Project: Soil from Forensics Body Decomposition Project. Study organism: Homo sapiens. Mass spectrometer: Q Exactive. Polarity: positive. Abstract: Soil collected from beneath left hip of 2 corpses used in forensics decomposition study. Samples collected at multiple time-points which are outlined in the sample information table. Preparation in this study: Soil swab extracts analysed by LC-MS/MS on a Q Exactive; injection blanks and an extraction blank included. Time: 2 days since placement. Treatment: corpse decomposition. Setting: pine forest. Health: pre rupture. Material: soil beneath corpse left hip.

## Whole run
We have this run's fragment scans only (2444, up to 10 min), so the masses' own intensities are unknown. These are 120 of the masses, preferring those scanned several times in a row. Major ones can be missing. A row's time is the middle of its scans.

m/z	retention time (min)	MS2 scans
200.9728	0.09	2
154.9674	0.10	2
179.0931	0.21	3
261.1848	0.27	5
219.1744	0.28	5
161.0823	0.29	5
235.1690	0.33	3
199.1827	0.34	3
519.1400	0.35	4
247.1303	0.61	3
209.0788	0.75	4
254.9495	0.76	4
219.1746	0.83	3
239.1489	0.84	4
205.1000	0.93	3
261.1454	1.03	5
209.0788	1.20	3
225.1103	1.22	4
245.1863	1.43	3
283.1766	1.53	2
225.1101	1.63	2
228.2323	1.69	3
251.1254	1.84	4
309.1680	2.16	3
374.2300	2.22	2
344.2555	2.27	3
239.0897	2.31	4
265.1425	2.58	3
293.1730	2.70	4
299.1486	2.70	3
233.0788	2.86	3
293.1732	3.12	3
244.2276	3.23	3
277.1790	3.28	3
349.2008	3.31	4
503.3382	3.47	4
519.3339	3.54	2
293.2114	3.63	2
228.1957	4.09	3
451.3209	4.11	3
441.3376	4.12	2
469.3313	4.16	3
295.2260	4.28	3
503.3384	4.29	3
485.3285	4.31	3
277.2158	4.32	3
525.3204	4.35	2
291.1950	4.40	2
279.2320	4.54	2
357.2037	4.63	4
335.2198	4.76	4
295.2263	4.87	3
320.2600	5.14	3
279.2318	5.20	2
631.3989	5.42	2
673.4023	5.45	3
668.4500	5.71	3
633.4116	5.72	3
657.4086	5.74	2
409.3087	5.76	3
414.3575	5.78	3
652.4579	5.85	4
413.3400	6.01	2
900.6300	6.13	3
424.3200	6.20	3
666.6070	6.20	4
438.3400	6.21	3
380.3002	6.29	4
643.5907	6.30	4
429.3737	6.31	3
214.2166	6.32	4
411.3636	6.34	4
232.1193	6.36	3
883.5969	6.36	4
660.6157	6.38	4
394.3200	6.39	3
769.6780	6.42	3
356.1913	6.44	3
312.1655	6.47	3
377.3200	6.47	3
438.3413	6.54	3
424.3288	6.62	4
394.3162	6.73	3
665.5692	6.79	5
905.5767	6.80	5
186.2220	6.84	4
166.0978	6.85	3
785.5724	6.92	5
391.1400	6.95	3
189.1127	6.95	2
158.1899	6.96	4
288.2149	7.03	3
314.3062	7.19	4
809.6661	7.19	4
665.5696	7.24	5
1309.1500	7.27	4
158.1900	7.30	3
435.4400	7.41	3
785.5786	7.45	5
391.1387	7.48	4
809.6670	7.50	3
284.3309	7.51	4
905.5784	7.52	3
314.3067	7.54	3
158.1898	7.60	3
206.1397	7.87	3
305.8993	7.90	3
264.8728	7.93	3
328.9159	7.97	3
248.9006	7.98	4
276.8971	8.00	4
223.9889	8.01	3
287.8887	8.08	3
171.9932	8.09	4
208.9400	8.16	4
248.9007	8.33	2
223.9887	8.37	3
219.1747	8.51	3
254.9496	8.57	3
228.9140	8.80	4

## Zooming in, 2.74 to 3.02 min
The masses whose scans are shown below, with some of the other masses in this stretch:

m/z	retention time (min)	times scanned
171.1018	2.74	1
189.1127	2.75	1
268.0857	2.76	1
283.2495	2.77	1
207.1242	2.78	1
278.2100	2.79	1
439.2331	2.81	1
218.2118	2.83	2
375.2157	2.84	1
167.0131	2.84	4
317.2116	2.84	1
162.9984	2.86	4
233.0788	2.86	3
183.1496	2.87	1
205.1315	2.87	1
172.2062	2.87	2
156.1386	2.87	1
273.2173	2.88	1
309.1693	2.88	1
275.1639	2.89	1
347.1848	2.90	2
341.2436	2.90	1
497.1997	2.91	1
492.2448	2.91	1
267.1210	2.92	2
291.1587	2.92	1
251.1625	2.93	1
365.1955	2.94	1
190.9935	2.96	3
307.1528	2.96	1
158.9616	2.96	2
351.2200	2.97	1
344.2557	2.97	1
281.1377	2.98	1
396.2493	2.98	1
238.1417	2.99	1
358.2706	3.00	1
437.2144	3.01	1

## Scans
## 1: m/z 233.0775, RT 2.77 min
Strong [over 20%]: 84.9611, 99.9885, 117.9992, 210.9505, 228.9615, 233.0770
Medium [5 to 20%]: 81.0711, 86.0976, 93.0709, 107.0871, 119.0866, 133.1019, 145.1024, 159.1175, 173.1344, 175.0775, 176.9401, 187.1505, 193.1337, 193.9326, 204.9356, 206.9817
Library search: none. No formula scored well. Small ions: 145.1024 C11H13+, 133.1019 C10H13+, 93.0709 C7H9+, 81.0711 C6H9+.

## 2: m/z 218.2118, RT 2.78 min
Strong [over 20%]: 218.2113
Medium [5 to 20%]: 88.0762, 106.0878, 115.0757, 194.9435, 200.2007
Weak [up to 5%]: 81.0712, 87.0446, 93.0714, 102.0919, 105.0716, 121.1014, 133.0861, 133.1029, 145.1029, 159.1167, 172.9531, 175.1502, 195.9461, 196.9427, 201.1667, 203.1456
Ion formula probably C12H28NO2+.

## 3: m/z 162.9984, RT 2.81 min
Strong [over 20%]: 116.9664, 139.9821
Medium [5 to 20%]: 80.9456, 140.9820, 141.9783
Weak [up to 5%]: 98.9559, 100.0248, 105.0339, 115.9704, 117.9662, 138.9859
Likely inorganic or metal-containing ion.

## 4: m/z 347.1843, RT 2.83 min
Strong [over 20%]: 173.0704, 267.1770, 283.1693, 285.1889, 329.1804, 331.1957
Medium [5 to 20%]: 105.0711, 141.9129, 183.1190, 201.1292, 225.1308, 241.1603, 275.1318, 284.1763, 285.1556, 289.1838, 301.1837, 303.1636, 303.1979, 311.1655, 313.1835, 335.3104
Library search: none. No formula scored well. Neutral losses: CH2O2 + H2O to 283.1693. Small ions: 105.0711 C8H9+.

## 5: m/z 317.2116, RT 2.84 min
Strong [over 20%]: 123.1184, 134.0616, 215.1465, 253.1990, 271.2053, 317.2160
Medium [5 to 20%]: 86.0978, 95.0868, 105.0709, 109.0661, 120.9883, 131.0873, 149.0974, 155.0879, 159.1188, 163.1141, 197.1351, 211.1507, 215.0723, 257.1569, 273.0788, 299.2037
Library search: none. No formula scored well. Neutral losses: CH2O2 to 271.2053. Small ions: 149.0974 C10H13O+, 105.0709 C8H9+.

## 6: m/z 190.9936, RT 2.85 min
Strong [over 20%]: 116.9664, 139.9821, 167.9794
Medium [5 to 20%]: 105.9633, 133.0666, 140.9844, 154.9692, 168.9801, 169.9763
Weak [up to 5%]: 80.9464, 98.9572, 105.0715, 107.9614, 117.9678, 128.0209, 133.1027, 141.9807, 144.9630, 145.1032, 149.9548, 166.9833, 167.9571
Likely inorganic or metal-containing ion.

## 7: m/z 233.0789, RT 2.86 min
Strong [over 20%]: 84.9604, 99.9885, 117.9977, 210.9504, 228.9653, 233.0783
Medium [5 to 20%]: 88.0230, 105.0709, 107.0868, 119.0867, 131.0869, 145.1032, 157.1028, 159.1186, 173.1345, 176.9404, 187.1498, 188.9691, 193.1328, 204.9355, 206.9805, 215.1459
Ion formula probably C11H14NaO4+. This spectrum alone may not be enough to confirm it. Much of the strong signal is not assigned to this ion.

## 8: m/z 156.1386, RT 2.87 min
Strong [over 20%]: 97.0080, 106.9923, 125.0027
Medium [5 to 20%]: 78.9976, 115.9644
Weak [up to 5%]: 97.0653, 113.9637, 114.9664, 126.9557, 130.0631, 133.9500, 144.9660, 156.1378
Ion formula probably C9H18NO+. May be an in-source fragment. Much of the strong signal is not assigned to this ion.

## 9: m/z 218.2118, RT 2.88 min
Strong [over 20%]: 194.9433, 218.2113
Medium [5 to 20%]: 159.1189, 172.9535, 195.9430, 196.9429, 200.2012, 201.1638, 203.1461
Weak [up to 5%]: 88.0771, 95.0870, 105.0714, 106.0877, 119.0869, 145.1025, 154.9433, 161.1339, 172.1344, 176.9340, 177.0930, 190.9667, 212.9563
Ion formula probably C12H28NO2+.

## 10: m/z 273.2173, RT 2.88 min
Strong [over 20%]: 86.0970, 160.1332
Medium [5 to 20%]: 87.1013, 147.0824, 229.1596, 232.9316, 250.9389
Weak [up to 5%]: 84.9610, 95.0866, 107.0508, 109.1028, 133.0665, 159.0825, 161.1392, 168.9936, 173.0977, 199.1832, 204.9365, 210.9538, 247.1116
C14H29N2O3+; most likely C14H28N2O3 as [M+H]+. No structure assigned. A better scan would help confirm this.
Peak assignments:
86.0970 C5H12N+ loss of C9H17NO3
160.1332 C8H18NO2+ loss of C6H11NO

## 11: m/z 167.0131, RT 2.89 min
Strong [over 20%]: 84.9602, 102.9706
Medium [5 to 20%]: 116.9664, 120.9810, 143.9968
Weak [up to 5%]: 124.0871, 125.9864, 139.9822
Likely inorganic or metal-containing ion.

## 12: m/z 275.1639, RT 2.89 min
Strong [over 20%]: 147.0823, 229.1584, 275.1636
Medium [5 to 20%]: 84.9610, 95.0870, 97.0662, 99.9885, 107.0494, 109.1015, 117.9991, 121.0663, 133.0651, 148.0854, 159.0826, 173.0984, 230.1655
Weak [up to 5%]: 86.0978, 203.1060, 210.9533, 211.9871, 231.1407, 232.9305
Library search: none. No formula scored well. Neutral losses: CH2O2 to 229.1584. Small ions: 109.1015 C8H13+.

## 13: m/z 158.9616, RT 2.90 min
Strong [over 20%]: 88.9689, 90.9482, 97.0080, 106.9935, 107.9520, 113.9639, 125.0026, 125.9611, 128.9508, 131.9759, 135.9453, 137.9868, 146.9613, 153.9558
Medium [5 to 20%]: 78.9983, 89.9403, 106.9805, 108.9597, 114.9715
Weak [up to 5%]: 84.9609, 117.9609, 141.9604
Likely salt cluster ion.

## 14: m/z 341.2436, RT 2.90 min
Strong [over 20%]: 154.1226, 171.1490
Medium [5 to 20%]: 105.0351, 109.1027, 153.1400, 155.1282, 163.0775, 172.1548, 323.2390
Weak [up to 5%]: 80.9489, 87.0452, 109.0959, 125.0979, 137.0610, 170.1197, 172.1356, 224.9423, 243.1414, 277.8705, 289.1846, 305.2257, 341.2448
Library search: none. Ranked ion formulas (unconfirmed): C18H33N2O4+, score 0.21.

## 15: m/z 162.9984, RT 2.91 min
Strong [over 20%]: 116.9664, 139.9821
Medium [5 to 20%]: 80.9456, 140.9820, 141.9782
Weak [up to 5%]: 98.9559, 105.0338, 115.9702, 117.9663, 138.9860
Likely inorganic or metal-containing ion.

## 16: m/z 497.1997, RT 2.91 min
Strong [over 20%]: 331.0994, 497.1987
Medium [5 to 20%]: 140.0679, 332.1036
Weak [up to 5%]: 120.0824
C22H34NaO11+; most likely C22H34O11 as [M+Na]+. No structure assigned. A better scan would help confirm this.
Peak assignments:
331.0994 C12H20NaO9+ loss of C10H14O2
497.1987 C22H34NaO11+ (precursor)

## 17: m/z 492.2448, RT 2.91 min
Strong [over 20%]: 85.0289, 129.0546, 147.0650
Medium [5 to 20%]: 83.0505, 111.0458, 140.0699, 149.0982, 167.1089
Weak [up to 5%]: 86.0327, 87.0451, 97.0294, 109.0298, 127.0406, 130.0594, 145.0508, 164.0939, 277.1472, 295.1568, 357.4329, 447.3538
Appears at about the same time as scan 16, and the two masses fit one molecule, C22H34O11, as [M+Na]+ there and [M+NH4]+ here. So this ion is probably C22H38NO11+.
Peak assignments:
85.0289 C4H5O2+
129.0546 C6H9O3+
147.0650 C6H11O4+

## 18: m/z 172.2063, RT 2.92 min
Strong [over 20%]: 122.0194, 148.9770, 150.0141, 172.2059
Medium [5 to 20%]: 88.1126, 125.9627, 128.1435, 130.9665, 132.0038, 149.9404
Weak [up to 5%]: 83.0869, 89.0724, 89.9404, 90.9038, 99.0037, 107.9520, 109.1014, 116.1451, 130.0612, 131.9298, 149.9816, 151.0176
Ion formula probably C11H26N+. Much of the strong signal is not assigned to this ion.

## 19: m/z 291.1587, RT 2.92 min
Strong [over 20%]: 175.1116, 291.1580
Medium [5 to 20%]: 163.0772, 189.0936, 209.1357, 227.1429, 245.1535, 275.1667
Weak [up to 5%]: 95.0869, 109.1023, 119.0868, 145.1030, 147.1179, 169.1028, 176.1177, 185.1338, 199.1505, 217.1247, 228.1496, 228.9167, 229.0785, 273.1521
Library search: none. Ranked ion formulas (unconfirmed): C17H23O4+, score 0.78. Top candidate: [M+H]+ of C17H22O4. Assuming C17H23O4+: fragments: 245.1535 C16H21O2+, 227.1429 C16H19O+, 185.1338 C14H17+, 175.1116 C12H15O+, 147.1179 C11H15+, 119.0868 C9H11+, 109.1023 C8H13+. Neutral losses: CH2O2 to 245.1535, CH2O2 + H2O to 227.1429.

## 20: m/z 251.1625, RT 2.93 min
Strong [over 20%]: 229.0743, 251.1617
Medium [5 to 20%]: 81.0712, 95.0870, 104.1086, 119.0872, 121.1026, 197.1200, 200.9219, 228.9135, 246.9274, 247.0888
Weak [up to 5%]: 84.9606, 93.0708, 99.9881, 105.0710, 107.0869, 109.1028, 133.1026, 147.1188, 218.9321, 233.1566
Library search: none. No formula scored well.

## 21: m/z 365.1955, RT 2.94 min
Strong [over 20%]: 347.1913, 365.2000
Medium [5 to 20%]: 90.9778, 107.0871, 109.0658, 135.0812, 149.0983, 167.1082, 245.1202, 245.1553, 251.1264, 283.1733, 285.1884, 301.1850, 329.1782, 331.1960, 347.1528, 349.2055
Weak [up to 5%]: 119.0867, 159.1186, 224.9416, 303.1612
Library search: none. No formula scored well. Small ions: 135.0812 C9H11O+, 119.0867 C9H11+, 109.0658 C7H9O+.

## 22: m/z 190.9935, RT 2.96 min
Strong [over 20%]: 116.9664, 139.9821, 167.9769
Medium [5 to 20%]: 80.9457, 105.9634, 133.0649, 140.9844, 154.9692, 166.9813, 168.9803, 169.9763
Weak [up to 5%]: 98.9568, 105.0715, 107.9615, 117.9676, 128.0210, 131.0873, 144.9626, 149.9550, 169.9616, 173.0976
Likely inorganic or metal-containing ion.

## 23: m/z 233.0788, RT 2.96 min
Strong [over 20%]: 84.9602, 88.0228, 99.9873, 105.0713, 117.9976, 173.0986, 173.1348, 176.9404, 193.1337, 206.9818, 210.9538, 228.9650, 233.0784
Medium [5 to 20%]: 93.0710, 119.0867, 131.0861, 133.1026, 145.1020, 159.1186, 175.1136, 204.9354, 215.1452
Ion formula probably C11H14NaO4+. This spectrum alone may not be enough to confirm it. Much of the strong signal is not assigned to this ion.

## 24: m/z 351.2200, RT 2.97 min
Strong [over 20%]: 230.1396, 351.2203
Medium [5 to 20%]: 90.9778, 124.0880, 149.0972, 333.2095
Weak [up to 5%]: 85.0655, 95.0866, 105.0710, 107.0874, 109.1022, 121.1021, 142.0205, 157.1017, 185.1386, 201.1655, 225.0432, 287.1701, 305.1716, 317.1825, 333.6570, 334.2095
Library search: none. No formula scored well. Neutral losses: H2O to 333.2095. Small ions: 157.1017 C12H13+, 149.0972 C10H13O+, 109.1022 C8H13+, 105.0710 C8H9+, 95.0866 C7H11+, 85.0655 C5H9O+.

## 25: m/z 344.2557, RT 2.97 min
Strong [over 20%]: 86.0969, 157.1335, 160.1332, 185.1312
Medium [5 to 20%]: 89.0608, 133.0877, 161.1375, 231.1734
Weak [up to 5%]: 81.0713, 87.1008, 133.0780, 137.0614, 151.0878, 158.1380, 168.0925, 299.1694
C17H34N3O4+; most likely C17H33N3O4 as [M+H]+. No structure assigned. Class: Polypeptides.
Peak assignments:
86.0969 C5H12N+
157.1335 C8H17N2O+ loss of C9H17NO3
160.1332 C8H18NO2+ loss of C9H16N2O2

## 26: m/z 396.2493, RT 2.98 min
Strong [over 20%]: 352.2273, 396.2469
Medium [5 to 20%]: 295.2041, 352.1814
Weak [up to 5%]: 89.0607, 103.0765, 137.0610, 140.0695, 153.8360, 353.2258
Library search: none. Ranked ion formulas (unconfirmed): C20H34N3O5+, score 0.21; C18H39NO6P+, score 0.09. Small ions: 137.0610 C8H9O2+, 103.0765 C5H11O2+, 89.0607 C4H9O2+.

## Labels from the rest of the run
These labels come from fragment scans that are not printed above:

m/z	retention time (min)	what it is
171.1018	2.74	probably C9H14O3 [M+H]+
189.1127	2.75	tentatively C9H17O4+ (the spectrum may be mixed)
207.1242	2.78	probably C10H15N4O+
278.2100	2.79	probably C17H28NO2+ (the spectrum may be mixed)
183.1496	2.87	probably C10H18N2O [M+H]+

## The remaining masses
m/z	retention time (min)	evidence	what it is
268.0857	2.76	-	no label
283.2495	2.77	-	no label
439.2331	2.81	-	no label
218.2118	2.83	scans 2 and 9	tentatively C12H28NO2+
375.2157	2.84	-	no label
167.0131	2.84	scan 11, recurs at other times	probably an inorganic or metal-containing ion (perhaps background, or a peak's tail)
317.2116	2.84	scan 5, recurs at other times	no label (perhaps background, or a peak's tail)
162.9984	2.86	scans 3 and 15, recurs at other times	probably an inorganic or metal-containing ion (perhaps background, or a peak's tail)
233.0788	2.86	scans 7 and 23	tentatively C11H14NaO4+ (the spectrum may be mixed)
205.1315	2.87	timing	probably [M+Na]+ of the molecule that gives 183.1496 (C10H18N2O)
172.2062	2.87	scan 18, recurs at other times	tentatively C11H26N+ (the spectrum may be mixed) (perhaps background, or a peak's tail)
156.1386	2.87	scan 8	tentatively C9H18NO+ (the spectrum may be mixed)
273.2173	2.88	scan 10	probably C14H28N2O3 [M+H]+
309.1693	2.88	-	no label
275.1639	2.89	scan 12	no label
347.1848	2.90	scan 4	no label
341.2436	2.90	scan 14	no label
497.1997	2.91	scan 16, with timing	probably [M+Na]+ of the molecule that gives 492.2448 (C22H34O11)
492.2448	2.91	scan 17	probably C22H34O11 [M+NH4]+
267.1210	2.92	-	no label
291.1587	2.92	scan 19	no label
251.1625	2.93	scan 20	no label
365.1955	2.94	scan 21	no label
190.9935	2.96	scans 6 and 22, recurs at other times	probably an inorganic or metal-containing ion (perhaps background, or a peak's tail)
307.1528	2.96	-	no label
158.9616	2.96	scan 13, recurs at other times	probably a salt cluster ion (perhaps background, or a peak's tail)
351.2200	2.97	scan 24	no label
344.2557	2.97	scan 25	probably C17H33N3O4 [M+H]+
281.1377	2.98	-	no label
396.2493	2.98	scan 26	no label
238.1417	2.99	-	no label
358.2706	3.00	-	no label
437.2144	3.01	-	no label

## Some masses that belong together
- At 2.87 min, 2 masses probably come from one molecule, C10H18N2O: 183.1496 [M+H]+ and 205.1315 [M+Na]+.
- At 2.91 min, 2 masses probably come from one molecule, C22H34O11: 492.2448 [M+NH4]+ and 497.1997 [M+Na]+.